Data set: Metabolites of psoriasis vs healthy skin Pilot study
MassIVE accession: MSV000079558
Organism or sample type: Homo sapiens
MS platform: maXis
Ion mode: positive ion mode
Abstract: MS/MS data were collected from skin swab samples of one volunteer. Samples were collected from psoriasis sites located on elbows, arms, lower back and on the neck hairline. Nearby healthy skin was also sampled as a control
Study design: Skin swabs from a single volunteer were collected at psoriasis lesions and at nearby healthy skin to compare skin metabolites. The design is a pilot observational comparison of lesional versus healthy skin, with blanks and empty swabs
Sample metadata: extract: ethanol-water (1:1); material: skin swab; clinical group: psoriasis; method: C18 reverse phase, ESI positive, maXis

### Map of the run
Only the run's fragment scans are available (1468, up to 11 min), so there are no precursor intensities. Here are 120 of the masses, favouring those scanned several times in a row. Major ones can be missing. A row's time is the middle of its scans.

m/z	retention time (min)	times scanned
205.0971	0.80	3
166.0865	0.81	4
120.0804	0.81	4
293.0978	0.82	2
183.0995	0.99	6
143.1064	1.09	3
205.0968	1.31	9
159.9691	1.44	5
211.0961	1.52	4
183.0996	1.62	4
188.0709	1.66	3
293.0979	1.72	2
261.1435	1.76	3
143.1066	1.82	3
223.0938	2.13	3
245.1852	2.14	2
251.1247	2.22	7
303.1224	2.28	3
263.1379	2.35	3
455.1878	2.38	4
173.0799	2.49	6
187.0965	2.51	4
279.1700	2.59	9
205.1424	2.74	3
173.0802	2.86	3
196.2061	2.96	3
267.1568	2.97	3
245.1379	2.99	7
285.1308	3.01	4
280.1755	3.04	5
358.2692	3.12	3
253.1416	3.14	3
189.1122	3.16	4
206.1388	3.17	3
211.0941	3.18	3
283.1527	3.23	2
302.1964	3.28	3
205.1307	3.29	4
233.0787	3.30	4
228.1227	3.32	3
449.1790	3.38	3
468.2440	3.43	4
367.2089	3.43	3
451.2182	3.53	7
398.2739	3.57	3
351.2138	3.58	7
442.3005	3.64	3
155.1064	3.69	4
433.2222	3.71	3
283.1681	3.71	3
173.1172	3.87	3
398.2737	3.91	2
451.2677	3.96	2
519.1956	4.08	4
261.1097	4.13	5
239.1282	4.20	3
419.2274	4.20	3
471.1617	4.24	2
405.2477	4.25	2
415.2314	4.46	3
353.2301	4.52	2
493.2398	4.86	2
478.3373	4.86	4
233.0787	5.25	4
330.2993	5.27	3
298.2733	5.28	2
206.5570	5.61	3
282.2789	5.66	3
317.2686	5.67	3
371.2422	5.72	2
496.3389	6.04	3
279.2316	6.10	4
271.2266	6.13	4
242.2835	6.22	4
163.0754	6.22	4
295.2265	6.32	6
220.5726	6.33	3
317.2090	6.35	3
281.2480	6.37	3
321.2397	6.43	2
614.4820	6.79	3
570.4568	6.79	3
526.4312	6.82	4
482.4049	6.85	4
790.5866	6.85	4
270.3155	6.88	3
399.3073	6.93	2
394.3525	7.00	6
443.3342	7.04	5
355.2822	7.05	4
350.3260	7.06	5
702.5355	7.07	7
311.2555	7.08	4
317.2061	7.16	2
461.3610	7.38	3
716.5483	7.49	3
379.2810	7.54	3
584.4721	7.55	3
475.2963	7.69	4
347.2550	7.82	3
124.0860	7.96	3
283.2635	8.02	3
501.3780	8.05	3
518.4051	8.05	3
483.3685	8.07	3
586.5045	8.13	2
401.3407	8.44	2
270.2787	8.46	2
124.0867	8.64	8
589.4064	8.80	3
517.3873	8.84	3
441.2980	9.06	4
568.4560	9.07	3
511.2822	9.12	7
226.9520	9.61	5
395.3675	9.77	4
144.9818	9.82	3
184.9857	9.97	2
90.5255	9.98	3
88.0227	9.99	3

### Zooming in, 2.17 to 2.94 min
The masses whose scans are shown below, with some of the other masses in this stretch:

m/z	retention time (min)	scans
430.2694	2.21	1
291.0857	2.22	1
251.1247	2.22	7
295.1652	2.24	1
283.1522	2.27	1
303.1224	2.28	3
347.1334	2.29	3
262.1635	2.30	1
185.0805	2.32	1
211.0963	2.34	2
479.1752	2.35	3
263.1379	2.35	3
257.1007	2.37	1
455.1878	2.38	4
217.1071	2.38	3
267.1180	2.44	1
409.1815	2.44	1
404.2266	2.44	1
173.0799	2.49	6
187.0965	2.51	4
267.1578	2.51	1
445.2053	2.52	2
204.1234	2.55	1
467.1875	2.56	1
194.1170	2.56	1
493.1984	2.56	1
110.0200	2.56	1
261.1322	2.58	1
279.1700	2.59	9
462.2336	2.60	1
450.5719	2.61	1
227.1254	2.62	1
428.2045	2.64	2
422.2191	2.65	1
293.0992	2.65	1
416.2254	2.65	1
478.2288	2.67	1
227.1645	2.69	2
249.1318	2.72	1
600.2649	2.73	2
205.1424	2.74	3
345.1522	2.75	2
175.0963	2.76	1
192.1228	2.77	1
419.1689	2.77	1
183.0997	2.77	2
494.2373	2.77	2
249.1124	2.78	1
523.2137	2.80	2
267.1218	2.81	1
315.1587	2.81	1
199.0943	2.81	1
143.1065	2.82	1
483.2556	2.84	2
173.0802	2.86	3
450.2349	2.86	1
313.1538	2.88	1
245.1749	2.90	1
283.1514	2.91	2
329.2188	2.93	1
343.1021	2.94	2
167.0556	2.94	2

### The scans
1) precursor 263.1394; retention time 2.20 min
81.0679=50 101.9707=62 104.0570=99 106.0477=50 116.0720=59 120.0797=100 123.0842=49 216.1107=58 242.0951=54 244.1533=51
Tentative composition C14H19N2O3+. Much of the strong signal is not assigned to this ion.

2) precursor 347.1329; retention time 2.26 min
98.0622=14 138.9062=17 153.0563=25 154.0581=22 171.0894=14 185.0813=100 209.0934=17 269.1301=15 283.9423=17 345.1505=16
Tentative composition C15H23O9+. A better scan would help confirm this. Much of the strong signal is not assigned to this ion.

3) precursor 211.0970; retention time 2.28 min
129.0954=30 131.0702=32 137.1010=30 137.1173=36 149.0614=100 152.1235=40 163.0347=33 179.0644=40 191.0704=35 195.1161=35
Tentative composition C11H15O4+. This ion alone may not settle the call. Much of the strong signal is not assigned to this ion.

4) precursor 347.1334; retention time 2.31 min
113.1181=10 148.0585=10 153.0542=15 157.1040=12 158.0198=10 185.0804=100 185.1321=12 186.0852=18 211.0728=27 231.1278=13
Tentative composition C15H23O9+. (p = 0.60).
Fragment ions:
  185.0804 C9H13O4+ (loss of C6H10O5)
  153.0542 C8H9O3+ (loss of C7H14O6)

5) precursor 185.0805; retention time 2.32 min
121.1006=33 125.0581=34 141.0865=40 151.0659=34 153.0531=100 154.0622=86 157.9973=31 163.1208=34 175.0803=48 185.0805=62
Composition C9H13O4+; not identified further. A better scan would help confirm this. Much of the strong signal is not assigned to this ion.

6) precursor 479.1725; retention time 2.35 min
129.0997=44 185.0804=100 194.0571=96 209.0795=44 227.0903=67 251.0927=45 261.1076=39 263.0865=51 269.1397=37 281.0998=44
No formula scored well. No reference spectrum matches.

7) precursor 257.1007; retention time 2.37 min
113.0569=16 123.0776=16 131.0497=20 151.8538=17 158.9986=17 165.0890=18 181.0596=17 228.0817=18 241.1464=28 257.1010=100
No formula scored well. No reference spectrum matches.

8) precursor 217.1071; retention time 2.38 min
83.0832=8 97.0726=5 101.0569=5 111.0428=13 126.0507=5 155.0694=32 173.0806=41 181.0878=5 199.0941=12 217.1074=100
Tentative composition C10H17O5+. (p = 0.87).
Fragment ions:
  217.1074 precursor
  173.0806 C8H13O4+ (loss of C2H4O)
  155.0694 C8H11O3+ (loss of C2H6O2)
Candidates, with the chance of each:
  Lactone G (AA-DEG), O=C1CCCCC(=O)OCCOCCO1 as [M+H]+, p=0.06
  6-[2-(2-hydroxyethoxy)ethoxy]-6-oxohexanoic acid, O=C(O)CCCCC(=O)OCCOCCO as [M+H-H2O]+, p=0.04
  something else, p=0.90

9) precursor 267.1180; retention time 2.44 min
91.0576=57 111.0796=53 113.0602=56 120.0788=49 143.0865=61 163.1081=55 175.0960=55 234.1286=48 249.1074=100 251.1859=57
Losses from the precursor: H2O to 249.1074. Small ions: 163.1081 C6H15N2O3+, 113.0602 C6H9O2+. No formula scored well. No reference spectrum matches.

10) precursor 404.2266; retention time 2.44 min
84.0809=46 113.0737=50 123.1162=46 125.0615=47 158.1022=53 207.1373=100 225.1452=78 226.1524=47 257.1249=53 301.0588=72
Small ions: 123.1162 C9H15+, 84.0809 C5H10N+. No formula scored well. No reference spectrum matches.

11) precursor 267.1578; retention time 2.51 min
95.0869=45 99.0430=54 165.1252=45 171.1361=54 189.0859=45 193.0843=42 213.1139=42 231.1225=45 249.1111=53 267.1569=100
No formula scored well. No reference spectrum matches.

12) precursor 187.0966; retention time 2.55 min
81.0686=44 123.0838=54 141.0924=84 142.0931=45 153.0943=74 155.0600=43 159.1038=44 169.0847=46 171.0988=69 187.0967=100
Tentative composition C9H15O4+. Much of the strong signal is not assigned to this ion.

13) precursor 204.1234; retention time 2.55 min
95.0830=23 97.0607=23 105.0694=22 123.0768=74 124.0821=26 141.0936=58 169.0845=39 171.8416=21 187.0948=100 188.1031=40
Composition C9H18NO4+; not identified further. A better scan would help confirm this. Much of the strong signal is not assigned to this ion.

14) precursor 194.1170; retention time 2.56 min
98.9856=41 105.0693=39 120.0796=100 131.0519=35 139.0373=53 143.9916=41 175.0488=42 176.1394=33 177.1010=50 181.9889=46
Small ions: 105.0693 C8H9+. No formula scored well. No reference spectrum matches.

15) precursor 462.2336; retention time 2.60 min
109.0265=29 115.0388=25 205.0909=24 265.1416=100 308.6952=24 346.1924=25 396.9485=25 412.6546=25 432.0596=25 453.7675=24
Tentative composition C21H36NO10+. A better scan would help confirm this.

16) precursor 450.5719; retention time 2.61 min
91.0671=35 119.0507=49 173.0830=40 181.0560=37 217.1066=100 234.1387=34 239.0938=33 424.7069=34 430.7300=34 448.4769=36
No formula scored well. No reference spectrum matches.

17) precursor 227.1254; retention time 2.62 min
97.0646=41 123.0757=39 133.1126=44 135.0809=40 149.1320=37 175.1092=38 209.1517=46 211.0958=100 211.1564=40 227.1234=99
Small ions: 149.1320 C11H17+. No formula scored well. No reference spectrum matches.

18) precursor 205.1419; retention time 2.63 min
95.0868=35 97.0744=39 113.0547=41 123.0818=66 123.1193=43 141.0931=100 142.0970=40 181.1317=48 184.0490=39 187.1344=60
No formula scored well. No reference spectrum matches.

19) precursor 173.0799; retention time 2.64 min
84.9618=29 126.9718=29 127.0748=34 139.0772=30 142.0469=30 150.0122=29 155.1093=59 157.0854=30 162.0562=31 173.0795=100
Losses from the precursor: CH2O2 to 127.0748. No formula scored well. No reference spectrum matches.

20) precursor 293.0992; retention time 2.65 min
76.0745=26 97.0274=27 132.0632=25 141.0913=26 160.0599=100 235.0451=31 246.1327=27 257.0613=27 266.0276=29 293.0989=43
[M+H]+ of C10H16N2O8; best candidate, uncertain: EDTA, O=C(O)CN(CCN(CC(=O)O)CC(=O)O)CC(=O)O.

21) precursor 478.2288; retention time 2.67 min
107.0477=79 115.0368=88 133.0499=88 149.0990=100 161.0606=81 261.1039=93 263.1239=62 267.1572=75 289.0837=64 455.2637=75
Composition C21H36NO11+; not identified further. A better scan would help confirm this.

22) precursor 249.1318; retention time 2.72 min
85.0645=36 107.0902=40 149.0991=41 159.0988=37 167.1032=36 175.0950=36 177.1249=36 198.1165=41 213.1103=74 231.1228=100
Losses from the precursor: 2 H2O to 213.1103. Small ions: 85.0645 C5H9O+. No formula scored well. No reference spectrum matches.

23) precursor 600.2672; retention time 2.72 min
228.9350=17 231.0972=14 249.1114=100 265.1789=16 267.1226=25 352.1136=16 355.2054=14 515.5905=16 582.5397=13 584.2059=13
[M+NH4]+ of C28H38O13; a weak lead is Lyoniresinol 9'-glucoside, COc1cc(C2c3c(cc(OC)c(O)c3OC)CC(CO)C2COC2OC(CO)C(O)C(O)C2O)cc(OC)c1O or something close to it.

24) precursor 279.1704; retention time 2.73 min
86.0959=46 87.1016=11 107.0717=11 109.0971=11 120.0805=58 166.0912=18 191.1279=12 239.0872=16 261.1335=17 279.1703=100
[M+H]+ of C15H22N2O3; a weak lead is H-Ile-Phe, CCC(C)C(N)C(=O)NC(Cc1ccccc1)C(=O)O or something close to it.

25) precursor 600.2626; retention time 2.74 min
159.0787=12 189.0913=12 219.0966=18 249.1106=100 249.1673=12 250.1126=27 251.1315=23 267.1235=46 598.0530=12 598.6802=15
Composition C28H42NO13+; not identified further. A better scan would help confirm this.

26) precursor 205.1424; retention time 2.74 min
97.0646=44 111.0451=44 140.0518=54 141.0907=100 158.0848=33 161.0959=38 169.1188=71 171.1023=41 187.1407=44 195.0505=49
No formula scored well. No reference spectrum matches.

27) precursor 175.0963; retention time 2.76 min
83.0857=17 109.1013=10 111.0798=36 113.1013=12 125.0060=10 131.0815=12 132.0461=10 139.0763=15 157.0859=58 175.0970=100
Ion C8H15O4+, likely [M+H]+ of C8H14O4; structure open. (p = 0.93).
Fragment ions:
  175.0970 precursor
  157.0859 C8H13O3+ (loss of H2O)
  139.0763 C8H11O2+ (loss of 2 H2O)
  111.0798 C7H11O+ (loss of CH2O2 + H2O)
  83.0857 C6H11+ (loss of C2H4O4)
Candidates for C8H14O4 [M+H]+, with the chance of each:
  Suberic acid, O=C(O)CCCCCCC(=O)O, p=0.21
  something else, p=0.79

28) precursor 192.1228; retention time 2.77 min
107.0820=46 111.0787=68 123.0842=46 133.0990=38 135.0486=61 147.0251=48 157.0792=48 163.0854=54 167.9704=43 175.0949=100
Appears at about the same time as scan 27, and together they fit one molecule, C8H14O4, as [M+H]+ there and [M+NH4]+ here. So this ion is probably C8H18NO4+.

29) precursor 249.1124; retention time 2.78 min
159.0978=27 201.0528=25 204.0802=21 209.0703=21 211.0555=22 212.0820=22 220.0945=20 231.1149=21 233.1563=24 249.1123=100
Composition C14H17O4+; not identified further. A better scan would help confirm this. Much of the strong signal is not assigned to this ion.

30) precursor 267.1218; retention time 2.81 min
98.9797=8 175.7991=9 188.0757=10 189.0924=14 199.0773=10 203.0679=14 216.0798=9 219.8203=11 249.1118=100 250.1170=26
Tentative composition C14H19O5+. May be an in-source fragment. (p = 0.81).
Fragment ions:
  249.1118 C14H17O4+ (loss of H2O)

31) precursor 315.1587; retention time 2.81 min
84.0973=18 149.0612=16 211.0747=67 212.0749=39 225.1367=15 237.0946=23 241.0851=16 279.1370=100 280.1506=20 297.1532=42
Tentative composition C19H23O4+. Much of the strong signal is not assigned to this ion.

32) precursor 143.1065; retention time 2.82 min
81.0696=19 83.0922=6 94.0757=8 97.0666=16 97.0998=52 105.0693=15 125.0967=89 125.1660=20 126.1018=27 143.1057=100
Composition C8H15O2+; not identified further. A better scan would help confirm this.

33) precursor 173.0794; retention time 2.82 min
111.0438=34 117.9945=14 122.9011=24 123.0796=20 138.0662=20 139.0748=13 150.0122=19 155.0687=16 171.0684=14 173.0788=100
Losses from the precursor: H2O to 155.0687. Small ions: 111.0438 C6H7O2+. No formula scored well. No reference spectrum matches.

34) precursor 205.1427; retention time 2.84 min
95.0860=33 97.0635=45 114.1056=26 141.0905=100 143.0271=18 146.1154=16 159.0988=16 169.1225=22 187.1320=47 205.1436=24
Composition C10H21O4+; not identified further. A better scan would help confirm this.

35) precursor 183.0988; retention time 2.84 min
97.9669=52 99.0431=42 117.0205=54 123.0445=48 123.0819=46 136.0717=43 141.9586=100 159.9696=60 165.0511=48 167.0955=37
Small ions: 123.0445 C7H7O2+. No formula scored well. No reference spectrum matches.

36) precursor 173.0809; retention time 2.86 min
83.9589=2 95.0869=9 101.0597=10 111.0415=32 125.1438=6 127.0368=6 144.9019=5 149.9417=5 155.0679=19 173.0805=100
Composition C8H13O4+; not identified further. A better scan would help confirm this.

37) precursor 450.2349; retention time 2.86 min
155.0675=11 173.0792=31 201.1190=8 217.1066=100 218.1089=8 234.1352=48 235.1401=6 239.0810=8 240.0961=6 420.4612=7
Tentative composition C20H36NO10+. This ion alone may not settle the call. (p = 0.72).
Fragment ions:
  217.1066 C10H17O5+

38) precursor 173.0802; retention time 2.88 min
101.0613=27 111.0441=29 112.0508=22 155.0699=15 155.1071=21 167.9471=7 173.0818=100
Tentative composition C8H13O4+. A better scan would help confirm this.

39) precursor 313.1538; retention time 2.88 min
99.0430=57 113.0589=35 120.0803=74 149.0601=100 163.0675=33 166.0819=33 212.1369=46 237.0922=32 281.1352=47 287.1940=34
Small ions: 120.0803 C8H10N+. No formula scored well. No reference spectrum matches.

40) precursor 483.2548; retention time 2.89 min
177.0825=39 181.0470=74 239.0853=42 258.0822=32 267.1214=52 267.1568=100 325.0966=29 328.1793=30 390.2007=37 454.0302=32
No formula scored well. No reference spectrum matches.

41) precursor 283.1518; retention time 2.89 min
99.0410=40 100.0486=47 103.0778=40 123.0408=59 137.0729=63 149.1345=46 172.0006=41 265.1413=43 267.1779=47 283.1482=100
Losses from the precursor: H2O to 265.1413. No formula scored well. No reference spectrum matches.

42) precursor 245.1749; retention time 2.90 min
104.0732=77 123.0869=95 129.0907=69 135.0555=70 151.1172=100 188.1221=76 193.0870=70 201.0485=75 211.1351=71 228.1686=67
Tentative composition C13H25O4+. Much of the strong signal is not assigned to this ion.

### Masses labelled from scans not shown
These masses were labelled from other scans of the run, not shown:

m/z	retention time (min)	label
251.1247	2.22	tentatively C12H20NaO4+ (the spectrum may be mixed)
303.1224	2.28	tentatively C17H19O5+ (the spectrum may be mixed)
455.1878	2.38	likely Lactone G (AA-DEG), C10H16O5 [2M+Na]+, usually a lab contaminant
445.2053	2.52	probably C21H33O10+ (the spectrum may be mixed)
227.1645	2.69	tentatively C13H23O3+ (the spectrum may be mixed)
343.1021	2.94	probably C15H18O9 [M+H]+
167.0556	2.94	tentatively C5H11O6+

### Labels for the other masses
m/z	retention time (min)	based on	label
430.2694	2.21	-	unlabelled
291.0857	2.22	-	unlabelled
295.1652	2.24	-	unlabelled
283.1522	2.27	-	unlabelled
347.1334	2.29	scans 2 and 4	tentatively C15H23O9+ (the spectrum may be mixed)
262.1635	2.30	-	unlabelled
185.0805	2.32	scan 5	probably C9H13O4+ (the spectrum may be mixed)
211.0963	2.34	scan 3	tentatively C11H15O4+ (the spectrum may be mixed)
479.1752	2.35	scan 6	unlabelled
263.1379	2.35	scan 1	tentatively C14H19N2O3+ (the spectrum may be mixed)
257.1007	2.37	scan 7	unlabelled
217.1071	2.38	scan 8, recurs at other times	tentatively C10H17O5+ (perhaps background, or a peak's tail)
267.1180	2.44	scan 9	unlabelled
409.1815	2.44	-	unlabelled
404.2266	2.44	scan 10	unlabelled
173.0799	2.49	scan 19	unlabelled
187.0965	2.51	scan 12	tentatively C9H15O4+ (the spectrum may be mixed)
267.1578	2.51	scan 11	unlabelled
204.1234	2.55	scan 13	probably C9H18NO4+ (the spectrum may be mixed)
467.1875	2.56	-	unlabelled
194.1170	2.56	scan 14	unlabelled
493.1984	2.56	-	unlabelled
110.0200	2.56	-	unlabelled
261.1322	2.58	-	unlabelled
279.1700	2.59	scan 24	tentatively H-Ile-Phe or an isomer, C15H22N2O3 [M+H]+
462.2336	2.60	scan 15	tentatively C21H36NO10+
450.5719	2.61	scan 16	unlabelled
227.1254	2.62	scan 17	unlabelled
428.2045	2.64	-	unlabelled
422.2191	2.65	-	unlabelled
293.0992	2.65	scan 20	tentatively EDTA, C10H16N2O8 [M+H]+, usually a lab contaminant
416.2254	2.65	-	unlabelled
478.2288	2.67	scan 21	probably C21H36NO11+
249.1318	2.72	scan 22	unlabelled
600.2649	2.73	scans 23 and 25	tentatively Lyoniresinol 9'-glucoside or an isomer, C28H38O13 [M+NH4]+
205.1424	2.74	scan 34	probably C10H21O4+
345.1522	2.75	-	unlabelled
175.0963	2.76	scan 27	probably C8H14O4 [M+H]+
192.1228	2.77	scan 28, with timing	probably [M+NH4]+ of the molecule that gives 175.0963 (C8H14O4)
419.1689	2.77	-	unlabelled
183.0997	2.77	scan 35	unlabelled
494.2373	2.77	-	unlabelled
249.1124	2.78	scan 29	probably C14H17O4+ (the spectrum may be mixed)
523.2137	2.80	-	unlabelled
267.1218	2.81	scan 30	tentatively C14H19O5+
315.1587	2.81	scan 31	tentatively C19H23O4+ (the spectrum may be mixed)
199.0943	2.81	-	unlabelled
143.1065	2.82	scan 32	probably C8H15O2+
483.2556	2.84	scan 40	unlabelled
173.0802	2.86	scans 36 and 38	probably C8H13O4+
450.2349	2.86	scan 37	tentatively C20H36NO10+
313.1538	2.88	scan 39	unlabelled
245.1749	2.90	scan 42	tentatively C13H25O4+ (the spectrum may be mixed)
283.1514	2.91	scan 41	unlabelled
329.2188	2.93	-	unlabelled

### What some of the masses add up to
- At 2.76 min, 2 masses probably come from one molecule, C8H14O4: 175.0963 [M+H]+ and 192.1228 [M+NH4]+.